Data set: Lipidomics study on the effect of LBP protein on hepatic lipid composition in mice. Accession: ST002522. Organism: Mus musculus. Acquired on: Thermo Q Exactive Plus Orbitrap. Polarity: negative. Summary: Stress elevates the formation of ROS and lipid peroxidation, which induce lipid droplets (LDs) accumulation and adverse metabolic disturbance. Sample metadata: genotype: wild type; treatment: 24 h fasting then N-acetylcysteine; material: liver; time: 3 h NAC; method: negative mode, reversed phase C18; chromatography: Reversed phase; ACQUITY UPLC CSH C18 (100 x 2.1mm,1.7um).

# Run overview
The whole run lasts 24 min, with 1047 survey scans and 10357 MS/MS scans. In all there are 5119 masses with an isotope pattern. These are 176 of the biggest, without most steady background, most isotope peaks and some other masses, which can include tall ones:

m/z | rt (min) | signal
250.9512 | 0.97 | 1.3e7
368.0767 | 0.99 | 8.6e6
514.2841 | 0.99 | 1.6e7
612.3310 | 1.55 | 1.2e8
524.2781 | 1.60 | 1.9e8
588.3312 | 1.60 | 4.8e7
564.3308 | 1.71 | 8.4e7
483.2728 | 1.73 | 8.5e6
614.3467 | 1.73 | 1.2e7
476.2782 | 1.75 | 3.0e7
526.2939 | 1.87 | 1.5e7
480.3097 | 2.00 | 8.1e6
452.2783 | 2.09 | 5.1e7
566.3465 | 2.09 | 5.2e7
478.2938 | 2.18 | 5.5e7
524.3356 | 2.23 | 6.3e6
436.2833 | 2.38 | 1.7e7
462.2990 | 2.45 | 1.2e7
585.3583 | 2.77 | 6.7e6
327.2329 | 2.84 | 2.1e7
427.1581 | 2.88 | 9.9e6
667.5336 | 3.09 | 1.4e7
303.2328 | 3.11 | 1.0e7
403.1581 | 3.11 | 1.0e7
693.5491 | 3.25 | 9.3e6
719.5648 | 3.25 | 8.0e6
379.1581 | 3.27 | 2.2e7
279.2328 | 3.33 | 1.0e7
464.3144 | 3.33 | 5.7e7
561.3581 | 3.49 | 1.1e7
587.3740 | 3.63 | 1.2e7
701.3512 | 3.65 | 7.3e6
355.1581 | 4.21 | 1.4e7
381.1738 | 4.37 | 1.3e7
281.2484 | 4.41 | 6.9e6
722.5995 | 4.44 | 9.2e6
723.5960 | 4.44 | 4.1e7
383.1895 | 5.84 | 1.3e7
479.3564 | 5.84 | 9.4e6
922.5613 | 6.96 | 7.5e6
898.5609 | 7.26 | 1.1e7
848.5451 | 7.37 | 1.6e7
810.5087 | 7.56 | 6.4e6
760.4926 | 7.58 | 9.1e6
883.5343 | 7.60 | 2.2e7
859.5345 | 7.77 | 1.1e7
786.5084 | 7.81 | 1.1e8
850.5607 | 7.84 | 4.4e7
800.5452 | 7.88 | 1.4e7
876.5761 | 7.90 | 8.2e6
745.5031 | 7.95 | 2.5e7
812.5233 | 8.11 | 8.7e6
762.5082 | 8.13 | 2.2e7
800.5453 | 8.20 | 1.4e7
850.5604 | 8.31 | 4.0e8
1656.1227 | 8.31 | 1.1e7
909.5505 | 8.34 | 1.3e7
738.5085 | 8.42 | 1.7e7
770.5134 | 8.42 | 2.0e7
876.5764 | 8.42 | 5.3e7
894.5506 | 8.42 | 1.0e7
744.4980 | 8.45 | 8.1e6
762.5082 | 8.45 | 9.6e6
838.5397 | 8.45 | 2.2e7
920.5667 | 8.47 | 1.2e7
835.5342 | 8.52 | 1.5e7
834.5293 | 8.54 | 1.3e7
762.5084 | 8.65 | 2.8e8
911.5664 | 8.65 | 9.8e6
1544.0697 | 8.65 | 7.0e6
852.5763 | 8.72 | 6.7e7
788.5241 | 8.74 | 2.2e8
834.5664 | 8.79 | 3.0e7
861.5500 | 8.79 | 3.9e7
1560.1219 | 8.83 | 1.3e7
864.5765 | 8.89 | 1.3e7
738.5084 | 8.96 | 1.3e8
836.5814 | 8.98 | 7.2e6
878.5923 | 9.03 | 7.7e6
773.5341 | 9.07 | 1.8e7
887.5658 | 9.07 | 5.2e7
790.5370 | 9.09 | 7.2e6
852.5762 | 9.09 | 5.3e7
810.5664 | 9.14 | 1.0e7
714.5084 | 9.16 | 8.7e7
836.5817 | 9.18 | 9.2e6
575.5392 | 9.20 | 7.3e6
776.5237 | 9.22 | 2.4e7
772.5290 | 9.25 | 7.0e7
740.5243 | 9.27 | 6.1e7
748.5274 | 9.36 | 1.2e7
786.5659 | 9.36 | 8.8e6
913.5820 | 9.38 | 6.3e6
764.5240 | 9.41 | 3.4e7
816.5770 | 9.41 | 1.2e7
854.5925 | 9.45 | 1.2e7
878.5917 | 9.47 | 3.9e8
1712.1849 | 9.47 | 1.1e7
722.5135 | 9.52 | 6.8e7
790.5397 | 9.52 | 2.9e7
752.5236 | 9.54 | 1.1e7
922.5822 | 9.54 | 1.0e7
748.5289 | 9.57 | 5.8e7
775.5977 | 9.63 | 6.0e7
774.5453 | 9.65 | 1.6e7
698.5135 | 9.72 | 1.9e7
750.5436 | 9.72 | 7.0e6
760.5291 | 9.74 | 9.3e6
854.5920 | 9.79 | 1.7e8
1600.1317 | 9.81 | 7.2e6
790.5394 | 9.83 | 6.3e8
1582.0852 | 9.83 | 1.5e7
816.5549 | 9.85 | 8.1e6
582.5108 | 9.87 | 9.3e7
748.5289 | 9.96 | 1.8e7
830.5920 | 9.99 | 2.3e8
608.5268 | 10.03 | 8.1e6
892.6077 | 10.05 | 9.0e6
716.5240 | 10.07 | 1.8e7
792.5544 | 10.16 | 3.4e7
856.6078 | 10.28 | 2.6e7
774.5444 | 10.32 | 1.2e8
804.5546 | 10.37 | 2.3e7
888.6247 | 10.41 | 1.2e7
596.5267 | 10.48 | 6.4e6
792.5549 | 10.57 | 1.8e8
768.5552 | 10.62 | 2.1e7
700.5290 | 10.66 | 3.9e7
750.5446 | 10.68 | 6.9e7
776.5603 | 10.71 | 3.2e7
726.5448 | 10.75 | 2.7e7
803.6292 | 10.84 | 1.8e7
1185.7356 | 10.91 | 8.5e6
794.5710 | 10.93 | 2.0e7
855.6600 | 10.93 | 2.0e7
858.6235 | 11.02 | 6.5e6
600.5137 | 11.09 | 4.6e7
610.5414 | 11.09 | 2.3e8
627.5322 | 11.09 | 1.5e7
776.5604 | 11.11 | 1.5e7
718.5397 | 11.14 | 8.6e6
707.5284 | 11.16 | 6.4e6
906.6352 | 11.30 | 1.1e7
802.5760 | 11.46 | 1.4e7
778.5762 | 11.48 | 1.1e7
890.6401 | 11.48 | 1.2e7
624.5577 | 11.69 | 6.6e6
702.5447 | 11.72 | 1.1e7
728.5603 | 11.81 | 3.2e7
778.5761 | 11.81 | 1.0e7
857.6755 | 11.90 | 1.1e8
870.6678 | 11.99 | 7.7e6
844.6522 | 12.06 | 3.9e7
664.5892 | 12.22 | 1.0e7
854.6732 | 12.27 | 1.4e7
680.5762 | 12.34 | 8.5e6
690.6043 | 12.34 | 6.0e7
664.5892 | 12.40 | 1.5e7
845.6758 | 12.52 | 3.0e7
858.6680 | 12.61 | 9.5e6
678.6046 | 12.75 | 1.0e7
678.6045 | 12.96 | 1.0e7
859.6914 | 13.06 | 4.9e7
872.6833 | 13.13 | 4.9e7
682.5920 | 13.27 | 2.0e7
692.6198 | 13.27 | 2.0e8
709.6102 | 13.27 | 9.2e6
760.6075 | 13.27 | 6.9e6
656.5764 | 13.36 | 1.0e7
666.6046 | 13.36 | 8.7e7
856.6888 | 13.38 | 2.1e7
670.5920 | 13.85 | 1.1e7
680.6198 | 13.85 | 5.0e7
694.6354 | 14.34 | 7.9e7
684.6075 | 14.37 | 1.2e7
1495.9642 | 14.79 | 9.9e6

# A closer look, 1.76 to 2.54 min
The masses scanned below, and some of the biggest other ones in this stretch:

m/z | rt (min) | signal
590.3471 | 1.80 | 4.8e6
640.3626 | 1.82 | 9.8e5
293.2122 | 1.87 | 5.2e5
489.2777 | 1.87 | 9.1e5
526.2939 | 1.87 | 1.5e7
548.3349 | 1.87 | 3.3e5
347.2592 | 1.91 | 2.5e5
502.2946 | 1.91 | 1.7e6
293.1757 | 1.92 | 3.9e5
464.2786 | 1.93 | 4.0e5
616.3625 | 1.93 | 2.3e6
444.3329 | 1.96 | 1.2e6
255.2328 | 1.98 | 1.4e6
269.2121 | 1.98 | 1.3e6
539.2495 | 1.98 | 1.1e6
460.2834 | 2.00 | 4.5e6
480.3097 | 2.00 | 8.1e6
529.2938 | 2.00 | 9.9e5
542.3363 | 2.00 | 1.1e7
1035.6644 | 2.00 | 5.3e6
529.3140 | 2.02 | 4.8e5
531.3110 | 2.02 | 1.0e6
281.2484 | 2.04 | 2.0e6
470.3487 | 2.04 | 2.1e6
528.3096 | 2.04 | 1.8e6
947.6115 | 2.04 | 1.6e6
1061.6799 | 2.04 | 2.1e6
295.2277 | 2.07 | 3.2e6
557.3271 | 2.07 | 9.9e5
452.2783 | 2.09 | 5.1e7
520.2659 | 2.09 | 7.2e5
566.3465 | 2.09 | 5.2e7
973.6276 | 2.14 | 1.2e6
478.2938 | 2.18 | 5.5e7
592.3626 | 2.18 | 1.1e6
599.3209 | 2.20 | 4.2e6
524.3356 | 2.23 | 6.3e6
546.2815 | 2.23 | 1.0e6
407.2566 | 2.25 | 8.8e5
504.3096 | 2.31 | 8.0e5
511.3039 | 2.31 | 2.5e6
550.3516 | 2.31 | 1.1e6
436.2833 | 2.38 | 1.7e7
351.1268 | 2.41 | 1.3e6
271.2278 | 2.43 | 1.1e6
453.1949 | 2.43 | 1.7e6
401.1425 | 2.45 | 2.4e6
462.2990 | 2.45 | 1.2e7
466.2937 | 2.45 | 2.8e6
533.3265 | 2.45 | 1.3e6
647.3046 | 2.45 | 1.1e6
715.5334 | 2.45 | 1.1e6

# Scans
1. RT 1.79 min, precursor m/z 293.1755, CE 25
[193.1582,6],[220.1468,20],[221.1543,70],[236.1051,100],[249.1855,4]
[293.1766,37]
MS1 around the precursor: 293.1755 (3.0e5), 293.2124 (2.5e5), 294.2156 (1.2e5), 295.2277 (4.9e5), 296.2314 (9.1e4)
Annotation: Likely formula C17H26O4 ([M-H]-, ion C17H25O4-).
Chance of each structure for C17H26O4 [M-H]-: 0.37 CC(C)(C)C1=CC(O)(CCC(=O)O)C=C(C(C)(C)C)C1=O; 0.04 CCOC(=O)C1=CC(O)(C(C)(C)C)C(=O)C(C(C)(C)C)=C1; 0.04 (3,5-ditert-butyl-4-hydroxyphenyl) 3-hydroxypropanoate, CC(C)(C)c1cc(OC(=O)CCO)cc(C(C)(C)C)c1O; 0.55 other
Peak formulas, by exact mass: 220.1468 = C14H20O2-•; 221.1543 = C14H21O2- loss of C3H4O2; 236.1051 = C13H16O4-•; 293.1766 = precursor

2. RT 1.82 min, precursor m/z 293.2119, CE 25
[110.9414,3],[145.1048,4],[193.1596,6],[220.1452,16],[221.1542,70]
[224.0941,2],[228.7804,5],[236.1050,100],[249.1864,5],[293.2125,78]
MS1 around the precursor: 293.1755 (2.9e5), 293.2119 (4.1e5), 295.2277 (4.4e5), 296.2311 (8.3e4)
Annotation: Ion formula probably C18H29O3-. This scan alone may not settle the call.

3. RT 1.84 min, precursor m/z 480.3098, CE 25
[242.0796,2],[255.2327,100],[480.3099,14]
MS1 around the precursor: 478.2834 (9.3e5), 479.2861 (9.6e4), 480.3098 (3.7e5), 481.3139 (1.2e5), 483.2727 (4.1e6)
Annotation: Likely formula C23H48NO7P ([M-H]-, ion C23H47NO7P-). Class: Glycerophospholipids.
Peak formulas, by exact mass: 255.2327 = C16H31O2-; 480.3099 = precursor

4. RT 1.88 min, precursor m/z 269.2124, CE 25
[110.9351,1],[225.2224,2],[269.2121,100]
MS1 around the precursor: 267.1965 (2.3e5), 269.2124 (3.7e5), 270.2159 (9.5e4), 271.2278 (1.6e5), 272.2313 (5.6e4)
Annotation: Ion formula probably C16H29O3-.
Peak formulas, by exact mass: 225.2224 = C15H29O- loss of CO2; 269.2121 = precursor

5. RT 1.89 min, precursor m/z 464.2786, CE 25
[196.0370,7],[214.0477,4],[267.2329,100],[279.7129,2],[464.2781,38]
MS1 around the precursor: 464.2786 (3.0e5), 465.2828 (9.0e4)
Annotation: LPE 17:1, C22H44NO7P, [M-H]-; lysophosphatidylethanolamine by its class-specific fragments.
Peak formulas, by exact mass: 196.0370 = C5H11NO5P-; 267.2329 = C17H31O2- loss of C5H12NO5P; 464.2781 = precursor

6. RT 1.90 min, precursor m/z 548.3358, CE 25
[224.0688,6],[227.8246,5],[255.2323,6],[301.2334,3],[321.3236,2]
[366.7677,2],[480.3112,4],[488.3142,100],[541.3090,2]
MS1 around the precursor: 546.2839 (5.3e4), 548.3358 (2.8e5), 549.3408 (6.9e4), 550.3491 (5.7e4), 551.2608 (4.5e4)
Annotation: Ion formula probably C27H51NO8P-.
Peak formulas, by exact mass: 224.0688 = C7H15NO5P-; 255.2323 = C16H31O2-; 488.3142 = C25H47NO6P- loss of C2H4O2

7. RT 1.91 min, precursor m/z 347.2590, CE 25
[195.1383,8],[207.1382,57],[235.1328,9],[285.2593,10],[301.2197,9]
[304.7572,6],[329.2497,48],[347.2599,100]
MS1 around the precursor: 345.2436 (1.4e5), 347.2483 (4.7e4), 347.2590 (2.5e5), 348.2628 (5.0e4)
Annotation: Likely formula C22H36O3 ([M-H]-, ion C22H35O3-). Class: Fatty Acyls.
Peak formulas, by exact mass: 195.1383 = C12H19O2- loss of C10H16O; 207.1382 = C13H19O2- loss of C9H16O; 235.1328 = C14H19O3- loss of C8H16; 285.2593 = C21H33- loss of CH2O3; 347.2599 = precursor

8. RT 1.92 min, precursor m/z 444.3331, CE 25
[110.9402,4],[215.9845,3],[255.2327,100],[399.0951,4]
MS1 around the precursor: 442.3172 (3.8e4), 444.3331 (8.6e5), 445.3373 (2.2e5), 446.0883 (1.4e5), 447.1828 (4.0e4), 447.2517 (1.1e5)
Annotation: Composition C24H46NO6-; not identified further.
Peak formulas, by exact mass: 255.2327 = C16H31O2- loss of C8H15NO4

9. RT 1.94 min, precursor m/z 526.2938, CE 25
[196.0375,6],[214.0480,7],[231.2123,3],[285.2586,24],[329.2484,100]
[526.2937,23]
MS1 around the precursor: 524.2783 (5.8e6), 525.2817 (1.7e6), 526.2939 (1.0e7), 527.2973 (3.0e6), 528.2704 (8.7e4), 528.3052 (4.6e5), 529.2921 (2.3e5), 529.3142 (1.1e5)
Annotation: Fragments are those of a lysophosphatidylethanolamine. Mass fits LPE 22:5, C27H46NO7P, as [M-H]-.
Peak formulas, by exact mass: 196.0375 = C5H11NO5P-; 214.0480 = C5H13NO6P-; 285.2586 = C21H33-; 329.2484 = C22H33O2- loss of C5H12NO5P; 526.2937 = precursor

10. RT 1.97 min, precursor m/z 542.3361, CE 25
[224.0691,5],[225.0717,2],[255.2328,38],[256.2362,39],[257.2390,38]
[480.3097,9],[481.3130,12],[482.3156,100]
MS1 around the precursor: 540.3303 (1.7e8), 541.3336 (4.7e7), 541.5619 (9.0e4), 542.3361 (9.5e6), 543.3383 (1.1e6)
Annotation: Ion formula probably C25H51NO9P-. What was isolated is the M+2 isotope of that ion.

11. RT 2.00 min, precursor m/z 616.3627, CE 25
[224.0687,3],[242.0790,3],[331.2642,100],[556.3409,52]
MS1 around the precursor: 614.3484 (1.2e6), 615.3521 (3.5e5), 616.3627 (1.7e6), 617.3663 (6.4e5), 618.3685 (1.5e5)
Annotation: LPC 22:4, C30H54NO7P, [M+HCOO]-; lysophosphatidylcholine by its class-specific fragments.
Peak formulas, by exact mass: 331.2642 = C22H35O2-; 556.3409 = C29H51NO7P- loss of C2H4O2

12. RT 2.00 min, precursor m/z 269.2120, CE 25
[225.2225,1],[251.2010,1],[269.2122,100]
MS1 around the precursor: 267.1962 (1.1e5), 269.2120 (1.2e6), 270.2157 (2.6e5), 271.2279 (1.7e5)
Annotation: Composition C16H29O3-; not identified further.
Peak formulas, by exact mass: 225.2225 = C15H29O- loss of CO2; 251.2010 = C16H27O2- loss of H2O; 269.2122 = precursor

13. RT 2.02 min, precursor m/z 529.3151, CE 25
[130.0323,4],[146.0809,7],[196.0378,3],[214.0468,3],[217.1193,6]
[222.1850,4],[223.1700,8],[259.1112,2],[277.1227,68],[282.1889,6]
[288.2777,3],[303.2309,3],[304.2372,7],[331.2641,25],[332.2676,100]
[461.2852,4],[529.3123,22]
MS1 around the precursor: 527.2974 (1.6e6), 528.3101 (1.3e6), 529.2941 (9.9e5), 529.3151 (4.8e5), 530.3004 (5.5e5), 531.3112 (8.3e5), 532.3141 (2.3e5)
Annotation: Ion formula probably C27H47NO7P-. What was isolated is the M+1 isotope of that ion. The spectrum may be mixed.

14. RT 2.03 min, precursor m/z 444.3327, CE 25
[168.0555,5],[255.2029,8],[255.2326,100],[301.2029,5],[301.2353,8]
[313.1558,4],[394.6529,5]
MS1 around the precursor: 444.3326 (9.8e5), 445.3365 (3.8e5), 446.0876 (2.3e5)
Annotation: Tentatively the lipid CAR 16:0 (C23H45NO4, [M+HCOO]-).
Peak formulas, by exact mass: 255.2326 = C16H31O2- loss of C8H15NO4

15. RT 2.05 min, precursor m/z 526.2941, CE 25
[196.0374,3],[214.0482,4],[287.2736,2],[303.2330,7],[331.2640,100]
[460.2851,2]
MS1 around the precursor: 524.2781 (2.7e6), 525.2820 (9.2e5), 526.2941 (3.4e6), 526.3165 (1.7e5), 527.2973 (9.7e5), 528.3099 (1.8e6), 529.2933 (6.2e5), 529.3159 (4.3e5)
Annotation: Probably LPE 22:5, C27H46NO7P, as [M-H]-.
Peak formulas, by exact mass: 303.2330 = C20H31O2-; 331.2640 = C22H35O2- loss of C5H10NO5P

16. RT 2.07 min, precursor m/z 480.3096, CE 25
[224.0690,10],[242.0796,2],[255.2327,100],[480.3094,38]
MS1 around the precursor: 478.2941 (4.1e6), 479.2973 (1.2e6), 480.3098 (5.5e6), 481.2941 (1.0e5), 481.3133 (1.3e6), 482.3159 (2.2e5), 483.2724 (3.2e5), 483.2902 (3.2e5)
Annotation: Likely formula C23H48NO7P ([M-H]-, ion C23H47NO7P-). Class: Glycerophospholipids.
Peak formulas, by exact mass: 224.0690 = C7H15NO5P-; 255.2327 = C16H31O2-; 480.3094 = precursor

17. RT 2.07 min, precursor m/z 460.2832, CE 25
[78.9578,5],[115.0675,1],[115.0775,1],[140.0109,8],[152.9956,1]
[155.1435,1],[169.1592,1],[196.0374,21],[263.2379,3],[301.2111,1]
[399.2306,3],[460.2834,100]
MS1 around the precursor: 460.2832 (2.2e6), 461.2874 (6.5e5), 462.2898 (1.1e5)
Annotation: Tentatively the lipid LPE O-18:3 (C23H44NO6P, [M-H]-).
Peak formulas, by exact mass: 140.0109 = C2H7NO4P-; 155.1435 = C10H19O-; 196.0374 = C5H11NO5P-; 263.2379 = C18H31O- loss of C5H12NO5P; 399.2306 = C21H36O5P- loss of C2H7NO; 460.2834 = precursor

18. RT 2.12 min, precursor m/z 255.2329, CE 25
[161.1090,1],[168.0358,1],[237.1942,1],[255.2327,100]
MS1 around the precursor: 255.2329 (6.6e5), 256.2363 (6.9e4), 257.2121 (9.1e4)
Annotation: Appears at about the same time as scan 14, whose fragments include this mass, so it may be a piece formed before the scan. Without that clue: Ion formula probably C16H31O2-. May be an in-source fragment.

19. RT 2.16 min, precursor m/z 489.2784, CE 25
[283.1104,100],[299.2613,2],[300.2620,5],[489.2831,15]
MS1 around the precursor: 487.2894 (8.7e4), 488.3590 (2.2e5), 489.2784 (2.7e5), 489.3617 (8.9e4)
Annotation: Ion formula probably C28H42O5P-. This scan alone may not settle the call.
Peak formulas, by exact mass: 283.1104 = C14H20O4P-

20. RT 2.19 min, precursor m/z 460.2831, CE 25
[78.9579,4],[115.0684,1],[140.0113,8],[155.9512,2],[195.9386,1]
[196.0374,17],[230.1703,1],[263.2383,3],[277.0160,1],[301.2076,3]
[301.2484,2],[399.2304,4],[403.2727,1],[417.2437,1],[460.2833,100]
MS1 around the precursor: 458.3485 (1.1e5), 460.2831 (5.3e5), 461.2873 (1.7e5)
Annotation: Tentatively the lipid LPE O-18:3 (C23H44NO6P, [M-H]-).
Peak formulas, by exact mass: 140.0113 = C2H7NO4P-; 196.0374 = C5H11NO5P-; 263.2383 = C18H31O- loss of C5H12NO5P; 399.2304 = C21H36O5P- loss of C2H7NO; 460.2833 = precursor

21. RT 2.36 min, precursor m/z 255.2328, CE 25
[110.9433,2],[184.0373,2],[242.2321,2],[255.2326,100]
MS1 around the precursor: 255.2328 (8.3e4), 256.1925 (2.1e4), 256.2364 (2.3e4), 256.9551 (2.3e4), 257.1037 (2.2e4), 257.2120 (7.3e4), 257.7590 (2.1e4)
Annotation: This mass peaks at the same time as that of scan 14, whose fragments include this mass, so it may be a piece broken off in the ion source. From this scan alone: Ion formula probably C16H31O2-. May be an in-source fragment.

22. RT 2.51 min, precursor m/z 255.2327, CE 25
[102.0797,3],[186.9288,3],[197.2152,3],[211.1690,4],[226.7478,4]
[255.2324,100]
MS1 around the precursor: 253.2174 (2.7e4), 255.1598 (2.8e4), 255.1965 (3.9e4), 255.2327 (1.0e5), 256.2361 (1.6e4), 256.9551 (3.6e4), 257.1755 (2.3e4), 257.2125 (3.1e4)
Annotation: This mass peaks at the same time as that of scan 14, which has this ion among its fragments, so it may be a piece broken off in the ion source. From this scan alone: Ion formula probably C16H31O2-. This scan alone may not settle the call.

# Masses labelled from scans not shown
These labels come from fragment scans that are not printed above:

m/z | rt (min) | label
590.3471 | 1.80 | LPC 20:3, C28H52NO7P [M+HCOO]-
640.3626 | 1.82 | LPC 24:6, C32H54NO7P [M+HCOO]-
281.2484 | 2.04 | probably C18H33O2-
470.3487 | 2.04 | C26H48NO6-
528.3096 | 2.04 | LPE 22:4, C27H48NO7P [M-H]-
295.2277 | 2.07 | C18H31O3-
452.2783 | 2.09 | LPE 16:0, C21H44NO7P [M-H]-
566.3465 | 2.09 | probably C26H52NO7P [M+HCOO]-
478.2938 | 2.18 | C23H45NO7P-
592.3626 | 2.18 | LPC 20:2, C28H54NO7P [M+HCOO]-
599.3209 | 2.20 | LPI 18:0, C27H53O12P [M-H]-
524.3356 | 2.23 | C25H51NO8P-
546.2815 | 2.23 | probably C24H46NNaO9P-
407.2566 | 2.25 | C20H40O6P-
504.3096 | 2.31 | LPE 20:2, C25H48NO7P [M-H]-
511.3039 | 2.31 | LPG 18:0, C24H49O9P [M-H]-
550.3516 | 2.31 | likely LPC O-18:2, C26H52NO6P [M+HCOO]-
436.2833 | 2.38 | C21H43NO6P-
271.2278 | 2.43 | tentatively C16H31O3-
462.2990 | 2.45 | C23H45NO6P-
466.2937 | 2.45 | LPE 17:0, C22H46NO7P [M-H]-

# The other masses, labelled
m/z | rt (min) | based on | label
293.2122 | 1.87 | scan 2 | tentatively C18H29O3-
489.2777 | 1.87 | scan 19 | tentatively C28H42O5P-
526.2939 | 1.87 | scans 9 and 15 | LPE 22:5, C27H46NO7P [M-H]-
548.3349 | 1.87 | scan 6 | tentatively C27H51NO8P-
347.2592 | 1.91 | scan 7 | probably C22H36O3 [M-H]-
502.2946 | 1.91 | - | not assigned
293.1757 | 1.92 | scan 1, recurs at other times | probably C17H26O4 [M-H]- (perhaps background, or a peak's tail)
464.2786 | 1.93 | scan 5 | LPE 17:1, C22H44NO7P [M-H]-
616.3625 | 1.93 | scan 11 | LPC 22:4, C30H54NO7P [M+HCOO]-
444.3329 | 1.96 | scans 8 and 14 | tentatively CAR 16:0, C23H45NO4 [M+HCOO]-
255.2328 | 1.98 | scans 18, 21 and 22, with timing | C16H31O2-, probably an in-source fragment of the molecule that gives 444.3329 (tentatively CAR 16:0)
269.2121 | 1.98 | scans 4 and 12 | tentatively C16H29O3-
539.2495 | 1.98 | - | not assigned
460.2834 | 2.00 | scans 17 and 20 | tentatively LPE O-18:3, C23H44NO6P [M-H]-
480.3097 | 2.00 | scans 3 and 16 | probably C23H48NO7P [M-H]-
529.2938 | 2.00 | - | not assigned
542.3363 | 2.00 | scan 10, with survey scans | probably an isotope peak of 540.3303
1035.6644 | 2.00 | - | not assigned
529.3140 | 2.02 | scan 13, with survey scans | probably an isotope peak of 528.3096
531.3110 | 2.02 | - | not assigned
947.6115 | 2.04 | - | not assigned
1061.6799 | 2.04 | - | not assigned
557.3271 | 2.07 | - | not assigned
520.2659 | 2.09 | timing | probably [M-H+HCOONa]- of the molecule that gives 452.2783 (LPE 16:0)
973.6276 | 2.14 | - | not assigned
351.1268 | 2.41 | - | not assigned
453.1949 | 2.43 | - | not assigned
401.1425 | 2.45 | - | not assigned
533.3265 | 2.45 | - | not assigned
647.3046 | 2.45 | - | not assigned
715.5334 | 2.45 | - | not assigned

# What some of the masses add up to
- At 1.96 min, 2 masses probably come from one molecule, tentatively CAR 16:0 (C23H45NO4): 444.3329 [M+HCOO]- and 255.2328 fragment.
- At 2.09 min, 2 masses probably come from one molecule, LPE 16:0 (C21H44NO7P): 452.2783 [M-H]- and 520.2659 [M-H+HCOONa]-.